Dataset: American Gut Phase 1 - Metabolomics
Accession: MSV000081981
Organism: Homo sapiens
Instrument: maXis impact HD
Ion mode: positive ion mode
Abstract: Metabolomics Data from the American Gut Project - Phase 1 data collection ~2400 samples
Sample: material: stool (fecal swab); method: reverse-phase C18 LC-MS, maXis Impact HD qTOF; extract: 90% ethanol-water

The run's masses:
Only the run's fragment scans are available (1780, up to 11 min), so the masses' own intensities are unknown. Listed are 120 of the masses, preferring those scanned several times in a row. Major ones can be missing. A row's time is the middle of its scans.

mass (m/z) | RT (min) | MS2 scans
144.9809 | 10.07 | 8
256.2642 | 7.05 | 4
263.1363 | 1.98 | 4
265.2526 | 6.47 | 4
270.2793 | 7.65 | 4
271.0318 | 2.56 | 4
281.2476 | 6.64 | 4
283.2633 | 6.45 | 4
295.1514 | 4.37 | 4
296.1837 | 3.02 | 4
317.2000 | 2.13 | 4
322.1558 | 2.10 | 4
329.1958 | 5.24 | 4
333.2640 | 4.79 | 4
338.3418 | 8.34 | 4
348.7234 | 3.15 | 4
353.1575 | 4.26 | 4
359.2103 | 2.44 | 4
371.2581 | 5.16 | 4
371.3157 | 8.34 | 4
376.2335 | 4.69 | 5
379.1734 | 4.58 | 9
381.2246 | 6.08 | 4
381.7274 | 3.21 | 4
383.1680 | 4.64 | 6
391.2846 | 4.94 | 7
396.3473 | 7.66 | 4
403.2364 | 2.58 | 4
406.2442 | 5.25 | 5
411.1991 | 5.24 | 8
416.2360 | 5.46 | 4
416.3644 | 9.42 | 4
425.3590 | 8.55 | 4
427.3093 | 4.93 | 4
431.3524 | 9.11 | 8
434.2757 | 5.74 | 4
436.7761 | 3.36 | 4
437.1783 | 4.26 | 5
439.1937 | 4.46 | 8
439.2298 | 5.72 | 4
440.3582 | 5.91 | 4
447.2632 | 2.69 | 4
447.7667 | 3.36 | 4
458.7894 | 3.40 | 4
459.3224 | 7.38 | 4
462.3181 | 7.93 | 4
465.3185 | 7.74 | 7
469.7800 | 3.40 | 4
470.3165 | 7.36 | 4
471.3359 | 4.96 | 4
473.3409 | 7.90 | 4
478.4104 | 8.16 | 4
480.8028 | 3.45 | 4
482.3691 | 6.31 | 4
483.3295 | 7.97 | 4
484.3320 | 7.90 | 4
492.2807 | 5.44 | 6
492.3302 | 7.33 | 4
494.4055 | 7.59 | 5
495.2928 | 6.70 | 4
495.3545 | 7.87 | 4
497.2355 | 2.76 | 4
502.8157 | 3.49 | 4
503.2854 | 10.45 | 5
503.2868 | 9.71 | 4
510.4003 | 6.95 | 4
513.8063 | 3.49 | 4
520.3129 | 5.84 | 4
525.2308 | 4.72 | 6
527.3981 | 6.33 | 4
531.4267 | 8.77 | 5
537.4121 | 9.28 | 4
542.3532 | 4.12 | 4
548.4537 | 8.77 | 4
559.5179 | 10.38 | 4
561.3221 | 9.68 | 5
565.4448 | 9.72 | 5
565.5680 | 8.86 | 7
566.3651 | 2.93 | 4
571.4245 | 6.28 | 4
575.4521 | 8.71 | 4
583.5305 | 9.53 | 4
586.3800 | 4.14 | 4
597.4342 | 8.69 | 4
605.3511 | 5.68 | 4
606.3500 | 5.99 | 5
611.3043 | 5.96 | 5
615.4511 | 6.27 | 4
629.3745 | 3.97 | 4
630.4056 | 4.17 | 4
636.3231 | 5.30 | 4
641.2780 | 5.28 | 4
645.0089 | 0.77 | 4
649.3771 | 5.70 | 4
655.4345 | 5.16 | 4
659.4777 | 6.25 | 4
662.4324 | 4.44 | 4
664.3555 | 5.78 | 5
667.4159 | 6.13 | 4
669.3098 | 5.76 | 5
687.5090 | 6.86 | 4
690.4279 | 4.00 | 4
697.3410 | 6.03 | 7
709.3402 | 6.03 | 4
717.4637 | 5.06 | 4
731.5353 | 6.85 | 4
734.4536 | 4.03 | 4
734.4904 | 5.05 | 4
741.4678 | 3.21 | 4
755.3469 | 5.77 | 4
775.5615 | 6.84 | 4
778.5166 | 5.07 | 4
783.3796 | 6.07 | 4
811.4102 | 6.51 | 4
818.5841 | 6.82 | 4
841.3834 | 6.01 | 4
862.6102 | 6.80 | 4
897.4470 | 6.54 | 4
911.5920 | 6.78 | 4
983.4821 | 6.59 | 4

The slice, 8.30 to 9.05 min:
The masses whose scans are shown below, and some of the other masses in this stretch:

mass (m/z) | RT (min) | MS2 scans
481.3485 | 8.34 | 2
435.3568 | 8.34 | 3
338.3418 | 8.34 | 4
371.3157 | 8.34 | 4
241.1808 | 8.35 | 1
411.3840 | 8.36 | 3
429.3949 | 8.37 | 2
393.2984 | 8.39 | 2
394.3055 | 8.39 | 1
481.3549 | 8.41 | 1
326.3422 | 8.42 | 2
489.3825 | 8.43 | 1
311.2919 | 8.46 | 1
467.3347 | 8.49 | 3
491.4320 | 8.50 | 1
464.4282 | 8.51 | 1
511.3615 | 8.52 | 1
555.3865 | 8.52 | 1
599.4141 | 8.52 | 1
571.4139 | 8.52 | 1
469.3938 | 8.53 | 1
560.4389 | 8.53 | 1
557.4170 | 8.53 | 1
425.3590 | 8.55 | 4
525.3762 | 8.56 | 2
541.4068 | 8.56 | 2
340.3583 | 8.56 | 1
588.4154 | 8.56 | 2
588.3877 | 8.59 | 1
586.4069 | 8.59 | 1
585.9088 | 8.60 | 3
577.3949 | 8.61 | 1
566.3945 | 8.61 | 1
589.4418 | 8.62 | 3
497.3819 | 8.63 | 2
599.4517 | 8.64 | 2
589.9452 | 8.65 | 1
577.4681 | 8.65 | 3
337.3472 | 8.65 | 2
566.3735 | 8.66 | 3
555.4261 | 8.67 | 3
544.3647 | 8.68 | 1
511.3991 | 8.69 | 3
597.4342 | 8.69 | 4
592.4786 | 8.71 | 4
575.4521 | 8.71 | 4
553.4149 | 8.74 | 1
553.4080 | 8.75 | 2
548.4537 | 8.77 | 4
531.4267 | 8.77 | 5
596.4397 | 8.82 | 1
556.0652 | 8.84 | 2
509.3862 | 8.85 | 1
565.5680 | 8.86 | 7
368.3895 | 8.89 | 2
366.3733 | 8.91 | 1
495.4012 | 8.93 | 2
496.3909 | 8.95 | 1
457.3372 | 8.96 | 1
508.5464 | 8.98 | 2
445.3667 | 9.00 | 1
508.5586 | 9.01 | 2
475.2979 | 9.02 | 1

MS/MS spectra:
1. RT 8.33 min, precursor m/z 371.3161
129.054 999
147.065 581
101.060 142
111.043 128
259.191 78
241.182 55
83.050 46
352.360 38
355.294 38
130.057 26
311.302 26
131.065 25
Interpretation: Tentative: Di(2-ethylhexyl) adipate (C22H42O4, [M+H]+), C(=O)(CCCCC(=O)OCC(CC)CCCC)OCC(CC)CCCC, or a close isomer.
Annotated peaks: 259.191 = C14H27O4+; 147.065 = C6H11O4+; 129.054 = C6H9O3+; 111.043 = C6H7O2+; 101.060 = C5H9O2+

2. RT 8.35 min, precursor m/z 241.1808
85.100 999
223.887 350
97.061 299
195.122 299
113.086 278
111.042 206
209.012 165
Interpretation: Tentative composition C14H25O3+. Possibly formed in the source.

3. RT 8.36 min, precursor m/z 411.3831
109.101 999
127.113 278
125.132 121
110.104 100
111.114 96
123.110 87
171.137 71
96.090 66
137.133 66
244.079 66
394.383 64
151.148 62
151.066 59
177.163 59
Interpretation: Tentative composition C26H51O3+. Confidence 0.87.
Annotated peaks: 177.163 = C13H21+; 171.137 = C10H19O2+; 151.148 = C11H19+; 137.133 = C10H17+; 125.132 = C9H17+; 109.101 = C8H13+
Structure candidates for C26H50O3 [M+H]+, most likely first: 4-(oxolan-2-yl)butan-2-yl octadecanoate, CCCCCCCCCCCCCCCCCC(=O)OC(C)CCC1CCCO1 (0.09); 6-(oxiran-2-yl)hexyl octadecanoate, CCCCCCCCCCCCCCCCCC(=O)OCCCCCCC1CO1 (0.03); none of these (0.88)

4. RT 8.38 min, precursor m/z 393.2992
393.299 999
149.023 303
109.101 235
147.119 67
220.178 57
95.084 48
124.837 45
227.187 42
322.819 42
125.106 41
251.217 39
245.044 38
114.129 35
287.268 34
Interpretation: Appears at about the same time as scan 1, and together they fit one molecule, C22H42O4, as [M+H]+ there and [M+Na]+ here. Without that clue: Tentative composition C24H41O4+. A better scan would help confirm this.

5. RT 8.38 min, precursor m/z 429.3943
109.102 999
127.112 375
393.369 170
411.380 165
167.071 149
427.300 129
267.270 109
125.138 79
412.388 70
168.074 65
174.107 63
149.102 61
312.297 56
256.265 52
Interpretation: Tentative composition C26H53O4+. Confidence 0.88.
Annotated peaks: 411.380 = C26H51O3+ loss of H2O; 127.112 = C8H15O+; 109.102 = C8H13+

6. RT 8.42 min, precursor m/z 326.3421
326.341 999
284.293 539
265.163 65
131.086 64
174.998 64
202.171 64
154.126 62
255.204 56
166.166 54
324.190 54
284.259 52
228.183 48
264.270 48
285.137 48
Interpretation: Tentative composition C21H44NO+. Confidence 0.73.
Annotated peaks: 326.341 = C21H44NO+ precursor; 284.293 = C18H38NO+ loss of C3H6
Structure candidates for C21H43NO [M+H]+, most likely first: N-propan-2-yloctadecanamide, CCCCCCCCCCCCCCCCCC(=O)NC(C)C (0.14); 16-methyl-N-propan-2-ylheptadecanamide, CC(C)CCCCCCCCCCCCCCC(=O)NC(C)C (0.04); none of these (0.82)

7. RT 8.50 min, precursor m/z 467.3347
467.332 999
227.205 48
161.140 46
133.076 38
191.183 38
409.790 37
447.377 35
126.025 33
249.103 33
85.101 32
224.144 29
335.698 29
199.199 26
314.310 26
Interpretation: Tentative composition C25H48NaO6+. Another ion of the same compound would help confirm this.

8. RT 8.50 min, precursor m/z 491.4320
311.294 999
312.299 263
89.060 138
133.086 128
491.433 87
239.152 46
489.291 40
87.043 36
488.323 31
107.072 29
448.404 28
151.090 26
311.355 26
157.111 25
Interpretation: Composition C28H59O6+; not identified further. A better scan would help confirm this. Some main peaks are unassigned, so the spectrum may be mixed.

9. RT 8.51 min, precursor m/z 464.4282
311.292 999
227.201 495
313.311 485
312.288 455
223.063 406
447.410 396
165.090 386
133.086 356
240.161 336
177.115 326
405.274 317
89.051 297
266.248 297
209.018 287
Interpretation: Tentative composition C26H58NO5+. A better scan would help confirm this.

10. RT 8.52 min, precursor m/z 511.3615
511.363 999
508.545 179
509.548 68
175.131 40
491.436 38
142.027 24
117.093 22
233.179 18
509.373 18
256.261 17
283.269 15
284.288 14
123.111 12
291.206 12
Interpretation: Tentative composition C27H52NaO7+. Another ion of the same compound would help confirm this.

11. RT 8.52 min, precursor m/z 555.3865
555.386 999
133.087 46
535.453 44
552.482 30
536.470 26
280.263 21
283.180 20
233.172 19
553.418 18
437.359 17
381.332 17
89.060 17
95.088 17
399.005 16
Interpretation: Low-mass fragments fit 89.060 C4H9O2+.

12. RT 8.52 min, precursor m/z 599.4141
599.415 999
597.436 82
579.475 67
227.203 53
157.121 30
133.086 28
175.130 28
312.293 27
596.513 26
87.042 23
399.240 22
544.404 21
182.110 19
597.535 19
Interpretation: Tentative composition C33H59O9+. A better scan would help confirm this.

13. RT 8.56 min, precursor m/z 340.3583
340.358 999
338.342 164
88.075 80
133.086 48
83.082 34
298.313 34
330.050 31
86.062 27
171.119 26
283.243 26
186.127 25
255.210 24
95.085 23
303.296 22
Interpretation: Tentative composition C22H46NO+. A better scan would help confirm this.

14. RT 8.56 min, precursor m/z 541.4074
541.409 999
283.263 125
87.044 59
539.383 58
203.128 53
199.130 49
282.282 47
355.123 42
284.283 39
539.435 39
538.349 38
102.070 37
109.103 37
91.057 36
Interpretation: Tentative composition C29H58NaO7+. Another ion of the same compound would help confirm this.

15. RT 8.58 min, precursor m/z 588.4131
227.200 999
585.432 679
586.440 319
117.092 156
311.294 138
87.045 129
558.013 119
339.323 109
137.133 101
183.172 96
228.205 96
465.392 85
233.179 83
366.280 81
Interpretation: Tentative composition C31H58NO9+. A better scan would help confirm this. Confidence 0.67.
Annotated peaks: 465.392 = C29H53O4+; 311.294 = C20H39O2+; 227.200 = C14H27O2+; 137.133 = C10H17+; 117.092 = C6H13O2+

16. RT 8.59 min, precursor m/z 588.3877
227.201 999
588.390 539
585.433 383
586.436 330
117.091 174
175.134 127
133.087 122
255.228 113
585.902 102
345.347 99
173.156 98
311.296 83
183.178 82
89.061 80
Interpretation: Tentative composition C34H54NO7+. A better scan would help confirm this.

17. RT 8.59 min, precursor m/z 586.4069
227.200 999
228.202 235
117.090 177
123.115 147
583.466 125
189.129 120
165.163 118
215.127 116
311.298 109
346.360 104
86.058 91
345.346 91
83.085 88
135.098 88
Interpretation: Low-mass fragments fit 165.163 C12H21+, 83.085 C6H11+.

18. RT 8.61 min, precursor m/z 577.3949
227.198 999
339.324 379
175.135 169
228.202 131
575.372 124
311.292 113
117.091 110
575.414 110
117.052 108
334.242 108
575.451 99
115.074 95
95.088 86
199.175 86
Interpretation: Tentative composition C30H57O10+. Some main peaks are unassigned, so the spectrum may be mixed.

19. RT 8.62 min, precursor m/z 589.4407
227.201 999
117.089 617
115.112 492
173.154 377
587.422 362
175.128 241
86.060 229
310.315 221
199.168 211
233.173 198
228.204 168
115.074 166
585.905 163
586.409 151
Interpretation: Low-mass fragments fit 173.154 C10H21O2+, 115.112 C7H15O+, 86.060 C4H8NO+.

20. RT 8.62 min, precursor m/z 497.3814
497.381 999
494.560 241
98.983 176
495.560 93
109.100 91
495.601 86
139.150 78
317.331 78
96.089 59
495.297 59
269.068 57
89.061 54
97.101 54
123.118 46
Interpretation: Low-mass fragments fit 109.100 C8H13+, 97.101 C7H13+.

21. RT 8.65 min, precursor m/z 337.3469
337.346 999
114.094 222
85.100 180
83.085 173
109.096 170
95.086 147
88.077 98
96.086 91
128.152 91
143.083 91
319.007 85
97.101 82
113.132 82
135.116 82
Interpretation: Tentative composition C23H45O+. A better scan would help confirm this.

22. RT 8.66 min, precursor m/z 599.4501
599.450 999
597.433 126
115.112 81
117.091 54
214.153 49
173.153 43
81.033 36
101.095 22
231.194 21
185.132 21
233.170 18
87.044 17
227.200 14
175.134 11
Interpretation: Tentative composition C32H64NaO8+. Another ion of the same compound would help confirm this. Confidence 0.75.
Annotated peaks: 599.450 = C32H64NaO8+ precursor; 231.194 = C13H27O3+; 227.200 = C14H27O2+; 185.132 = C14H17+; 173.153 = C10H21O2+; 117.091 = C6H13O2+; 115.112 = C7H15O+; 101.095 = C6H13O+; 87.044 = C4H7O2+; 81.033 = C5H5O+

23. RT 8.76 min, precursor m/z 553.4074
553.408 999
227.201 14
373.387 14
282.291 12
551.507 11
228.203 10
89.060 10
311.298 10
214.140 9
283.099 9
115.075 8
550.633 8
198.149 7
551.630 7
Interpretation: Tentative composition C30H58NaO7+. A better scan would help confirm this.

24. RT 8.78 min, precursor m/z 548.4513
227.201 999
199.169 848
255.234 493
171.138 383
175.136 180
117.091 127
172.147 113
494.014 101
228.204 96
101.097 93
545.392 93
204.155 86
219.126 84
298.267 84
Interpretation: C30H62NO7+; most likely C30H58O7 as [M+NH4]+. No structure assigned. Confidence 0.73.
Annotated peaks: 227.201 = C14H27O2+; 199.169 = C12H23O2+; 175.136 = C12H17N+•; 171.138 = C10H19O2+; 117.091 = C6H13O2+; 101.097 = C6H13O+
Structure candidates for C30H58O7 [M+NH4]+, most likely first: CCCCCCCCCCCC(=O)OCCOCCOCCOCCOC(=O)CCCCCCCCC (0.55); none of these (0.45)

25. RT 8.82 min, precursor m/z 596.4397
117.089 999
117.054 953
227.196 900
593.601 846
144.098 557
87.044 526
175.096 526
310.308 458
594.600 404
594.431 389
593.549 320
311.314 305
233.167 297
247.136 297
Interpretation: Low-mass fragments fit 117.054 C5H9O3+, 87.044 C4H7O2+.

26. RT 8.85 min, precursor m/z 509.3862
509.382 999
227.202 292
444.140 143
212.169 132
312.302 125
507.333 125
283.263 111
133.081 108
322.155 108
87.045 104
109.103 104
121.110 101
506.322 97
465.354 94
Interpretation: Tentative composition C30H53O6+. A better scan would help confirm this.

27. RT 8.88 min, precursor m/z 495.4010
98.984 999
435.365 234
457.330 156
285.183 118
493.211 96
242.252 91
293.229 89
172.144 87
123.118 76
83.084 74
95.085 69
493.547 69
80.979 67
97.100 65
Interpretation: Low-mass fragments fit 172.144 C8H18N3O+, 97.100 C7H13+, 95.085 C7H11+.

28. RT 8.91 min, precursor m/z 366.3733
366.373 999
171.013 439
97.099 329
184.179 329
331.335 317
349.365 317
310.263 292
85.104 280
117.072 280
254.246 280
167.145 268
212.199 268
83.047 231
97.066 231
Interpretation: Tentative composition C24H48NO+. A better scan would help confirm this.

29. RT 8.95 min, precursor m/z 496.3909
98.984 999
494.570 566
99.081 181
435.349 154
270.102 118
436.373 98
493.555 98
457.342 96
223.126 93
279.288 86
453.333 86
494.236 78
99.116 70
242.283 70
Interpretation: Low-mass fragments fit 99.116 C7H15+, 99.081 C6H11O+.

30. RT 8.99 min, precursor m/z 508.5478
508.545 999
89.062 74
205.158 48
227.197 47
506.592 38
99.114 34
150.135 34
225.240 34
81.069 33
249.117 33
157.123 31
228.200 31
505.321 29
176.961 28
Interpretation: Tentative composition C34H70NO+. A better scan would help confirm this.

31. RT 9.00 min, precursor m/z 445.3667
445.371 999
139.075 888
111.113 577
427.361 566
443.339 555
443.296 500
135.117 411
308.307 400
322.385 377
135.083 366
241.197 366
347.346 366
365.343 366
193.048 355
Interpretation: Tentative composition C29H49O3+.

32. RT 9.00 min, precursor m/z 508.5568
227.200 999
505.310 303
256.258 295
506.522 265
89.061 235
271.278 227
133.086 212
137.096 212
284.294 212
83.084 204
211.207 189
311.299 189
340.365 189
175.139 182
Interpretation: Low-mass fragments fit 83.084 C6H11+.

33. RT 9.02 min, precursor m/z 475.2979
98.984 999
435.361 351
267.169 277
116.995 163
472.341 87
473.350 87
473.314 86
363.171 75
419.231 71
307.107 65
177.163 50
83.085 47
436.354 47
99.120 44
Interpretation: Tentative composition C28H44O4P+. A better scan would help confirm this. Confidence 0.73.
Annotated peaks: 363.171 = C20H28O4P+; 307.107 = C16H20O4P+; 177.163 = C13H21+; 98.984 = H4O4P+; 83.085 = C6H11+

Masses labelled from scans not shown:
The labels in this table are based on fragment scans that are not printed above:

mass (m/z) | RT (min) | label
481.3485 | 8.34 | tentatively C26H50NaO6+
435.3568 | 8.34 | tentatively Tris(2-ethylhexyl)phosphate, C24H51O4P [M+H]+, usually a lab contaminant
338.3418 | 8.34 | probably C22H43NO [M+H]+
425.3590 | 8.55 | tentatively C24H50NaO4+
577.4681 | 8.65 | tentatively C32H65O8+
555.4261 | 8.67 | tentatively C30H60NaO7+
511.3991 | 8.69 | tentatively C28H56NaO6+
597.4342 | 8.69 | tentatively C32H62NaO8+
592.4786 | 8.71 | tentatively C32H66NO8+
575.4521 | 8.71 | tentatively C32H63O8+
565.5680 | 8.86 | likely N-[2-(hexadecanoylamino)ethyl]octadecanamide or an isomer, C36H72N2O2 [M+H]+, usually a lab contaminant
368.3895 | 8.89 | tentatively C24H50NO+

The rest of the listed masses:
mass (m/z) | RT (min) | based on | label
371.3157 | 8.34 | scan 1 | tentatively Di(2-ethylhexyl) adipate or an isomer, C22H42O4 [M+H]+, usually a lab contaminant
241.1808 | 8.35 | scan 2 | tentatively C14H25O3+
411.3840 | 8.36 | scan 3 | tentatively C26H51O3+
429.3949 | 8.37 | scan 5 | tentatively C26H53O4+
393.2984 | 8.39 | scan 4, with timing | tentatively C24H41O4+, though it may just be [M+Na]+ of the molecule that gives 371.3157 (tentatively Di(2-ethylhexyl) adipate or an isomer), usually a lab contaminant
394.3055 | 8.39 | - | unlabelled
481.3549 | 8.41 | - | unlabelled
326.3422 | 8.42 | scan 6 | tentatively C21H44NO+
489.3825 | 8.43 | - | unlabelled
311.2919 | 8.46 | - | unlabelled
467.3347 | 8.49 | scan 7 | tentatively C25H48NaO6+
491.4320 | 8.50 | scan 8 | probably C28H59O6+ (the spectrum may be mixed)
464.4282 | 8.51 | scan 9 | tentatively C26H58NO5+
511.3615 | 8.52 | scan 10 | tentatively C27H52NaO7+
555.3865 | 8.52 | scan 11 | unlabelled
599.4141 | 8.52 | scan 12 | tentatively C33H59O9+
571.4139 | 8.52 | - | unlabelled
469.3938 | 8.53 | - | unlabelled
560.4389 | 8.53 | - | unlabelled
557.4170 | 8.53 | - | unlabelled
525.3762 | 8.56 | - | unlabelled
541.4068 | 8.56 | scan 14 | tentatively C29H58NaO7+
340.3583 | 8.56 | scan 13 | tentatively C22H46NO+
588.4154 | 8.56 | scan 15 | tentatively C31H58NO9+
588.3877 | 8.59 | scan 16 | tentatively C34H54NO7+
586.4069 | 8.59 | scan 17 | unlabelled
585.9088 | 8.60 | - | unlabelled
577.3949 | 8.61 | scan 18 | tentatively C30H57O10+ (the spectrum may be mixed)
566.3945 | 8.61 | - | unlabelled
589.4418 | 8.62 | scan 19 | unlabelled
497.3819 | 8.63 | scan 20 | unlabelled
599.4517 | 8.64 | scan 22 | tentatively C32H64NaO8+
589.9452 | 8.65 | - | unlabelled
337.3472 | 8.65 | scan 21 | tentatively C23H45O+
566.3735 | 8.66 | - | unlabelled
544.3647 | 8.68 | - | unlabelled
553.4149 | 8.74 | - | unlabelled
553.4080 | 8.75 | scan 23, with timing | probably [M+Na]+ of the molecule that gives 548.4537 (C30H58O7)
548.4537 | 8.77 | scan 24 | probably C30H58O7 [M+NH4]+
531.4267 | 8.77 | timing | probably [M+H]+ of the molecule that gives 548.4537 (C30H58O7)
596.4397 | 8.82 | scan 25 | unlabelled
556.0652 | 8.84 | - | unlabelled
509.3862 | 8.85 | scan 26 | tentatively C30H53O6+
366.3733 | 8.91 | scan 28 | tentatively C24H48NO+
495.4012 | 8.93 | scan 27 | unlabelled
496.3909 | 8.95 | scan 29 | unlabelled
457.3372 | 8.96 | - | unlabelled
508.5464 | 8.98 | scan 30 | tentatively C34H70NO+
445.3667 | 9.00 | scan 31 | tentatively C29H49O3+
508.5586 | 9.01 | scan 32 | unlabelled
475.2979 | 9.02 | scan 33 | tentatively C28H44O4P+

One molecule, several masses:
- At 8.77 min, 3 masses probably come from one molecule, C30H58O7: 548.4537 [M+NH4]+, 531.4267 [M+H]+ and 553.4080 [M+Na]+.